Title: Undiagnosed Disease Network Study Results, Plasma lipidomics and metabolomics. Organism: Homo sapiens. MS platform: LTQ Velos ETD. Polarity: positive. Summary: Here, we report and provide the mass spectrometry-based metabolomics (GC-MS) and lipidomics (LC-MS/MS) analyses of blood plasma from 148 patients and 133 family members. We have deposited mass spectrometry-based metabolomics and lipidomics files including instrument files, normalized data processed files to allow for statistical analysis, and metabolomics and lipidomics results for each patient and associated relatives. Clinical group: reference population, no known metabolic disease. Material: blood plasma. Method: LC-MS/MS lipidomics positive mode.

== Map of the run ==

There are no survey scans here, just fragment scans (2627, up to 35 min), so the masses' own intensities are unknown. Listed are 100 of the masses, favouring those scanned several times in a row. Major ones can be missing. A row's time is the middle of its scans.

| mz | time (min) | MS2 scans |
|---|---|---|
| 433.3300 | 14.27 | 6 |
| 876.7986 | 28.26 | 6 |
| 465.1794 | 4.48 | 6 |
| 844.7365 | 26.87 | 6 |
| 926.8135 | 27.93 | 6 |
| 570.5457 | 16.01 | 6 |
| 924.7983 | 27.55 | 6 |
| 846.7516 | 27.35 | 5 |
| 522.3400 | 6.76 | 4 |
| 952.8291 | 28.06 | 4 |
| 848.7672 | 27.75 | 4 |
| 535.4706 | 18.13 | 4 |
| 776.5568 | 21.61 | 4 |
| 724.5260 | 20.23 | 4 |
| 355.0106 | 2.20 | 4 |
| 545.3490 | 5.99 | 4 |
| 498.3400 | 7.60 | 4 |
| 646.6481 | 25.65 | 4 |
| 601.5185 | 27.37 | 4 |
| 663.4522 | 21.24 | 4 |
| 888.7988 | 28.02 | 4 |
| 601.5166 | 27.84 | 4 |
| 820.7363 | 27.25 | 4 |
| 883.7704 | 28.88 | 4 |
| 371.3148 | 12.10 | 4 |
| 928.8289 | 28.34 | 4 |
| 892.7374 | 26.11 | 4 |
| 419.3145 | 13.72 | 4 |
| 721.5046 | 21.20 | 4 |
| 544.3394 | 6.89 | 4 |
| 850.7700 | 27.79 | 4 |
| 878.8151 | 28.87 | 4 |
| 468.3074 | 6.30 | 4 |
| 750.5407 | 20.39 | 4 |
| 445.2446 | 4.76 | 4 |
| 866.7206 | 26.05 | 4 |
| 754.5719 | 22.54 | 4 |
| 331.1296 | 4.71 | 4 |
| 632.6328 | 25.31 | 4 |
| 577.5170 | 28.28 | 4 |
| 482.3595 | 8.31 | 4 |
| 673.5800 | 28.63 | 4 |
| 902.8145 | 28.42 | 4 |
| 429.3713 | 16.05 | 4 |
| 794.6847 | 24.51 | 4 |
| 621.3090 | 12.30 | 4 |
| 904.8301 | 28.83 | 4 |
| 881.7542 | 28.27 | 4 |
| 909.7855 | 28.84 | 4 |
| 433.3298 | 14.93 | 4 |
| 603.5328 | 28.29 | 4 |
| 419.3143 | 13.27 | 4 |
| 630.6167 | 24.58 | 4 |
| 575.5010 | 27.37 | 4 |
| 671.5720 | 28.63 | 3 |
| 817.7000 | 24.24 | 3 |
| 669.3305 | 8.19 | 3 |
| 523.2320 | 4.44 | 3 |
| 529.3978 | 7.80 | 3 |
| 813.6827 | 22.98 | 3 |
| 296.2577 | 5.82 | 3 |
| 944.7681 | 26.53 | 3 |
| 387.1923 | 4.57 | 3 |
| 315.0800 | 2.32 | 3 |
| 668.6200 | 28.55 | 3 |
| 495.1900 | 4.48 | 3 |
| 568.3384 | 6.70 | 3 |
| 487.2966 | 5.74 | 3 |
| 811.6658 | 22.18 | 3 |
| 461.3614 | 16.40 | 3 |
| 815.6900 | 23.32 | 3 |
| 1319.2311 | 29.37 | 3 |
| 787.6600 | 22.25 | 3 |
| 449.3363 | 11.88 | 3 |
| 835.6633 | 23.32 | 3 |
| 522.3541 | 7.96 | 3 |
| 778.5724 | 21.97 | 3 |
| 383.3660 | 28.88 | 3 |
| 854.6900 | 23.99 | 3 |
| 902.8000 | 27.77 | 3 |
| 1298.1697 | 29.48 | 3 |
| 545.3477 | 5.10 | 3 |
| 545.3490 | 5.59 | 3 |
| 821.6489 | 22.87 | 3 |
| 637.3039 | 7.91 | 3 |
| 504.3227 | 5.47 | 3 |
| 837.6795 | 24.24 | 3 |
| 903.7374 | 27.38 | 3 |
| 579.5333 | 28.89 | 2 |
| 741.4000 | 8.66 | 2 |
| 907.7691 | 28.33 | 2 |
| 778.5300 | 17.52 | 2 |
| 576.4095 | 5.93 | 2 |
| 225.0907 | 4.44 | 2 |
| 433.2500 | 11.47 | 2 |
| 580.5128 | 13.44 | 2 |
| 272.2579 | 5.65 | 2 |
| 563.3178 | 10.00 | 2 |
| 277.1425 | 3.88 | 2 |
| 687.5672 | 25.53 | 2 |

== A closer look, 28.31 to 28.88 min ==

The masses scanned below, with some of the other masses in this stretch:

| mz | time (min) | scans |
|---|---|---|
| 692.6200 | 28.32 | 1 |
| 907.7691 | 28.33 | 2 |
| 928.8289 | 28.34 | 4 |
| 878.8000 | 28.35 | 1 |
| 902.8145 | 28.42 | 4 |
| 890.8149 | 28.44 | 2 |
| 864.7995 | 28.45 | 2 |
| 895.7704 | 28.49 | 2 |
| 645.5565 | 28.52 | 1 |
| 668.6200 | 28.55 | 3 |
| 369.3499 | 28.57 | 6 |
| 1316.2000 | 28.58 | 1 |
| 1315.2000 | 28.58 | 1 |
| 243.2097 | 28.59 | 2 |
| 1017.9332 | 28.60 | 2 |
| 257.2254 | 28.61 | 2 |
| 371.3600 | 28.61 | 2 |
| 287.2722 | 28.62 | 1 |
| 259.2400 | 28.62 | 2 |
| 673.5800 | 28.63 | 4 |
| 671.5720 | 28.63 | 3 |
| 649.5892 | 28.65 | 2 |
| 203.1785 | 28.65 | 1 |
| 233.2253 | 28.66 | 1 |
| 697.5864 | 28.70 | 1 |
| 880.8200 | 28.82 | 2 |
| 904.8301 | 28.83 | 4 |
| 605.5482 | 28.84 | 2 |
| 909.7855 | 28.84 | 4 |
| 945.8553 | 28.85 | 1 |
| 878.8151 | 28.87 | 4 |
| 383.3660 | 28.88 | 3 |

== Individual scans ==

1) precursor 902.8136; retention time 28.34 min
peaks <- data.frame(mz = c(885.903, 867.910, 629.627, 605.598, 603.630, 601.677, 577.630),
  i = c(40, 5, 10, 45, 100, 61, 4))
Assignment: Composition C57H108NO6+; not identified further. This scan alone may not settle the call.

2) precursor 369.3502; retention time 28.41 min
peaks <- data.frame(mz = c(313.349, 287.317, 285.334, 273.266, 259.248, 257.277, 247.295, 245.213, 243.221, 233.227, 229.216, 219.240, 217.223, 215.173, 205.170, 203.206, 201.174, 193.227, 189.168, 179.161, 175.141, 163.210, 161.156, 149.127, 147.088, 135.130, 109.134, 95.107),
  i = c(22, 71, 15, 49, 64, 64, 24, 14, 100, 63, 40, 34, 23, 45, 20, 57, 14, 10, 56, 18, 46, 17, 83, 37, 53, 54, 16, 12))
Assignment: Tentative composition C27H45+. This scan alone may not settle the call. Some main peaks are unassigned, so the spectrum may be mixed.

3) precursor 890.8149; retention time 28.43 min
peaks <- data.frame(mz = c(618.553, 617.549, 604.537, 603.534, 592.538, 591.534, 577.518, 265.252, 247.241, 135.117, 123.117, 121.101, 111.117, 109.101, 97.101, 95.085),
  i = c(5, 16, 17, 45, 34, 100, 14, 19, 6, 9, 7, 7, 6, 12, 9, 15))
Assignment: [M+NH4]+ of TG 53:2, C56H104O6 (rule-based lipid annotation).
Assigned peaks:
  m/z 95.085 C7H11+
  m/z 97.101 C7H13+
  m/z 109.101 C8H13+
  m/z 111.117 C8H15+
  m/z 121.101 C9H13+
  m/z 123.117 C9H15+
  m/z 135.117 C10H15+
  m/z 247.241 C18H31+
  m/z 265.252 C18H33O+
  m/z 577.518 C37H69O4+
  m/z 591.534 C38H71O4+
  m/z 603.534 C39H71O4+
  m/z 617.549 C40H73O4+

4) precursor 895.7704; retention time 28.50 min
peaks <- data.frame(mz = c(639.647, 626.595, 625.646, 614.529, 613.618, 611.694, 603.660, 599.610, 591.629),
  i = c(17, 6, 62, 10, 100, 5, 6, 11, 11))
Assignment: Appears at about the same time as scan 3, and together they fit one molecule, C56H104O6, as [M+NH4]+ there and [M+Na]+ here. So this ion is probably C56H104NaO6+.

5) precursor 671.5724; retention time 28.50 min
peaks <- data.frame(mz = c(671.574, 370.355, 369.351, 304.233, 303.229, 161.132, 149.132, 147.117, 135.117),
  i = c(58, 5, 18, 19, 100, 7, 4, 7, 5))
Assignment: Tentatively the lipid CE 18:2 (C45H76O2, [M+Na]+).
Assigned peaks:
  m/z 135.117 C10H15+
  m/z 147.117 C11H15+
  m/z 149.132 C11H17+
  m/z 161.132 C12H17+
  m/z 303.229 C18H32NaO2+
  m/z 369.351 C27H45+
  m/z 671.574 C45H76NaO2+ (precursor)

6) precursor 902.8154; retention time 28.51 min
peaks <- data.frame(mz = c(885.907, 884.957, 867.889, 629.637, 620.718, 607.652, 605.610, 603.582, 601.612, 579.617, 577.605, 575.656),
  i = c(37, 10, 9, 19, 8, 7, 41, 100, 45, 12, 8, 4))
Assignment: Composition C57H108NO6+; not identified further.

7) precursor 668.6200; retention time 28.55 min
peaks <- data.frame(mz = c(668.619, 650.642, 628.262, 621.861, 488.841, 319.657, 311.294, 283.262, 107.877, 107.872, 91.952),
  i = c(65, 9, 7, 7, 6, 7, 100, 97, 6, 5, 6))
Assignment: Tentative composition C41H82NO5+. This scan alone may not settle the call.
Assigned peaks:
  m/z 283.262 C18H35O2+
  m/z 311.294 C20H39O2+
  m/z 668.619 C41H82NO5+ (precursor)

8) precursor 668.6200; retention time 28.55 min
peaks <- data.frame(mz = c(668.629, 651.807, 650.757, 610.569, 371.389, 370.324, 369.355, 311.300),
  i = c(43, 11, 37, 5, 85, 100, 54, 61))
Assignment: Tentative composition C41H82NO5+. This scan alone may not settle the call. Some main peaks are unassigned, so the spectrum may be mixed.

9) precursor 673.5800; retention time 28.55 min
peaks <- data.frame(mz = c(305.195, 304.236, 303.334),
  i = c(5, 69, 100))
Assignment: Tentative composition C45H76NaO2+. What was isolated is the M+2 isotope of that ion.

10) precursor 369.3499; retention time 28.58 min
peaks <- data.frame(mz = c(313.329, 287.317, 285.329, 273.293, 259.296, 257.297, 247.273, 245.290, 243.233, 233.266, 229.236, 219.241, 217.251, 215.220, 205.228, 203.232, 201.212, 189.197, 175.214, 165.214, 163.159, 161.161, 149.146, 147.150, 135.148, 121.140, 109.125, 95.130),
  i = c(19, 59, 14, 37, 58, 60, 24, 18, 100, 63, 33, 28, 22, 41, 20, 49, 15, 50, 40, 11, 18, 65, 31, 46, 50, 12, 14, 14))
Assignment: Tentative composition C27H45+. This scan alone may not settle the call. Some main peaks are unassigned, so the spectrum may be mixed.

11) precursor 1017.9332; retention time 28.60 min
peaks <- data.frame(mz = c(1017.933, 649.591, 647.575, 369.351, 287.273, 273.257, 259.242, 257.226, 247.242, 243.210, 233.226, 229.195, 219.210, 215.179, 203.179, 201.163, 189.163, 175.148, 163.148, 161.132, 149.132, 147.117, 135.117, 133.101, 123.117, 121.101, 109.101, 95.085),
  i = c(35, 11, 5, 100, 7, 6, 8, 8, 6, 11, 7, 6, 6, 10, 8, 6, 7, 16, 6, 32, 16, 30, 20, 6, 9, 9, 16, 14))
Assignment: Low-mass fragments fit 163.148 C12H19+, 161.132 C12H17+, 149.132 C11H17+, 147.117 C11H15+, 135.117 C10H15+, 133.101 C10H13+, 123.117 C9H15+, 121.101 C9H13+, 109.101 C8H13+, 95.085 C7H11+. No formula scored well. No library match.

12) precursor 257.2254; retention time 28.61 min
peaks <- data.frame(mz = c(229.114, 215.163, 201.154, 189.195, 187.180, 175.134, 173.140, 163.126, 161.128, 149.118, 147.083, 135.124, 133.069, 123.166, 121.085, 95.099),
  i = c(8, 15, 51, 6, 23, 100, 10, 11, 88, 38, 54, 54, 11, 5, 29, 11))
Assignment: Composition C19H29+; not identified further. This scan alone may not settle the call. Some main peaks are unassigned, so the spectrum may be mixed.

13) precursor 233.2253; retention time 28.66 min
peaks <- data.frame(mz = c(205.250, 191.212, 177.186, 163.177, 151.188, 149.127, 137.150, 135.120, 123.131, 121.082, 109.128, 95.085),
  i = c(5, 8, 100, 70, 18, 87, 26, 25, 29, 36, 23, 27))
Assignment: Tentative composition C17H29+. This scan alone may not settle the call. Some main peaks are unassigned, so the spectrum may be mixed.

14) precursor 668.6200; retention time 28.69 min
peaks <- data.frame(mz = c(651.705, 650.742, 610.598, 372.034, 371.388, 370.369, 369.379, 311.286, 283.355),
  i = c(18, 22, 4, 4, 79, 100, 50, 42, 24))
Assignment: Tentative composition C41H82NO5+. This scan alone may not settle the call.

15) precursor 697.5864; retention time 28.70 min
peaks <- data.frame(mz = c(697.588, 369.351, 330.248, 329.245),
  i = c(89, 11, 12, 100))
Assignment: Likely formula C47H78O2 ([M+Na]+, ion C47H78NaO2+).
Assigned peaks:
  m/z 329.245 C20H34NaO2+
  m/z 369.351 C27H45+
  m/z 697.588 C47H78NaO2+ (precursor)

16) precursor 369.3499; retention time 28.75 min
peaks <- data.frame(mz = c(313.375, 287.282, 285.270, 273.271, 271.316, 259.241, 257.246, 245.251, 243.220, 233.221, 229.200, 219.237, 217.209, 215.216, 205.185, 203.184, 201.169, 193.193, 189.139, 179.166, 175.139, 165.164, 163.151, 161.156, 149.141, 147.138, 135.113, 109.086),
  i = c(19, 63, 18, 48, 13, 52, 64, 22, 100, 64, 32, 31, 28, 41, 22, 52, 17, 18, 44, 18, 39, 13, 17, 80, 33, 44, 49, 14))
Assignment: Tentative composition C27H45+. This scan alone may not settle the call. Some main peaks are unassigned, so the spectrum may be mixed.

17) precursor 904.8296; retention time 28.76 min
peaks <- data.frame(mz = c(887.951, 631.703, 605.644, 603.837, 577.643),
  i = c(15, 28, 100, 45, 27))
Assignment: Tentative composition C57H110NO6+.

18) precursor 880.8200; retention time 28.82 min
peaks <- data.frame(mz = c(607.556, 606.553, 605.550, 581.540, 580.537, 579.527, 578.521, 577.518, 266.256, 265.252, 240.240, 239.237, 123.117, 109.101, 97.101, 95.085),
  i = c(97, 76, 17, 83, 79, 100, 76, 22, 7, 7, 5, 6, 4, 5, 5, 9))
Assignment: Composition C55H108NO6+; not identified further. What was isolated is the M+2 isotope of that ion.

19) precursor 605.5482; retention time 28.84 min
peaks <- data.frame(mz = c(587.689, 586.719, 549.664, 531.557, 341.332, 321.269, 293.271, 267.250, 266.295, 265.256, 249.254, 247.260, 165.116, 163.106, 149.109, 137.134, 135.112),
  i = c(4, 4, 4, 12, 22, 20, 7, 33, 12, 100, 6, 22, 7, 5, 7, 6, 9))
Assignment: Tentative composition C39H73O4+.

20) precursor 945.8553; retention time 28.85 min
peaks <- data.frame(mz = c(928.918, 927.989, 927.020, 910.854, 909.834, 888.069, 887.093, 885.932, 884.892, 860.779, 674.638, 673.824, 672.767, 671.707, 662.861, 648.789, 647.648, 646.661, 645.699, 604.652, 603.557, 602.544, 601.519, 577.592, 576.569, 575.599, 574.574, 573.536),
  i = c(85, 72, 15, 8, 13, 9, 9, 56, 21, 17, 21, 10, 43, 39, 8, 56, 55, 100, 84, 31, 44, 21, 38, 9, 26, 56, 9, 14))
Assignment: Tentative composition C59H113N2O6+. This ion alone may not settle the call.
Assigned peaks:
  m/z 573.536 C37H69N2O2+
  m/z 576.569 C38H74NO2+
  m/z 577.592 C39H77O2+
  m/z 601.519 C39H69O4+
  m/z 645.699 C44H89N2+
  m/z 671.707 C47H91O+
  m/z 860.779 C55H104O6+•
  m/z 909.834 C59H109N2O4+ loss of 2 H2O

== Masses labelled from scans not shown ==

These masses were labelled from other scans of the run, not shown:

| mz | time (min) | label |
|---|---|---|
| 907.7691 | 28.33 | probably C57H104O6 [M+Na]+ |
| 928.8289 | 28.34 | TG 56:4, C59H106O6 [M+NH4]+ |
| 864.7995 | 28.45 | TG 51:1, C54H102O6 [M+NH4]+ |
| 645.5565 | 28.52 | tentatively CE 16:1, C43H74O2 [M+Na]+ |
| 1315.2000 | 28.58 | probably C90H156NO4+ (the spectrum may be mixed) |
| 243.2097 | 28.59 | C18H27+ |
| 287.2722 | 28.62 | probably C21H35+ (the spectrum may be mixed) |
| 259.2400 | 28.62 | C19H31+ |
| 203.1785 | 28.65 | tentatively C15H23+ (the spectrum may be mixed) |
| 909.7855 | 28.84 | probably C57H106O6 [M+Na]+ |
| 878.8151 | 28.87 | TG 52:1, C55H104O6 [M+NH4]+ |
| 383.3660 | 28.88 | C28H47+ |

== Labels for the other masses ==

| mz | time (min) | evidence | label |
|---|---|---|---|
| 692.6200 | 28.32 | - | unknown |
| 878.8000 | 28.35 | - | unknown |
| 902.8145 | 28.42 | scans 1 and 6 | probably C57H108NO6+ |
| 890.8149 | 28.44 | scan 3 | TG 53:2, C56H104O6 [M+NH4]+ |
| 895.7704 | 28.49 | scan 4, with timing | probably [M+Na]+ of the molecule that gives 890.8149 (TG 53:2) |
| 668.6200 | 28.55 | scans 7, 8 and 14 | tentatively C41H82NO5+ |
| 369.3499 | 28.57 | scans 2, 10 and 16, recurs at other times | tentatively C27H45+ (the spectrum may be mixed) (perhaps background, or a peak's tail) |
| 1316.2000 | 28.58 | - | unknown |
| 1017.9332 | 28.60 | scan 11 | unknown |
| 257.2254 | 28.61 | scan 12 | probably C19H29+ (the spectrum may be mixed) |
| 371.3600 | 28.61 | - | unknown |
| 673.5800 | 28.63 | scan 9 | perhaps an isotope peak of C45H76NaO2+ |
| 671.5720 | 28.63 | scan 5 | tentatively CE 18:2, C45H76O2 [M+Na]+ |
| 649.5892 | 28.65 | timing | probably [M+H]+ of the molecule that gives 671.5720 (tentatively CE 18:2) |
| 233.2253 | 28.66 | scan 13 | tentatively C17H29+ (the spectrum may be mixed) |
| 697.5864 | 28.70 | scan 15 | probably C47H78O2 [M+Na]+ |
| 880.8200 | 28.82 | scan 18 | perhaps an isotope peak of C55H108NO6+ |
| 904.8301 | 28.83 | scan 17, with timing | probably [M+NH4]+ of the molecule that gives 909.7855 (C57H106O6) |
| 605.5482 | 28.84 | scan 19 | tentatively C39H73O4+ |
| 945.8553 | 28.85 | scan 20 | tentatively C59H113N2O6+ |

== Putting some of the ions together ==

- At 28.44 min, 2 masses probably come from one molecule, TG 53:2 (C56H104O6): 890.8149 [M+NH4]+ and 895.7704 [M+Na]+.
- At 28.63 min, 2 masses probably come from one molecule, tentatively CE 18:2 (C45H76O2): 671.5720 [M+Na]+ and 649.5892 [M+H]+.
- At 28.84 min, 2 masses probably come from one molecule, C57H106O6: 909.7855 [M+Na]+ and 904.8301 [M+NH4]+.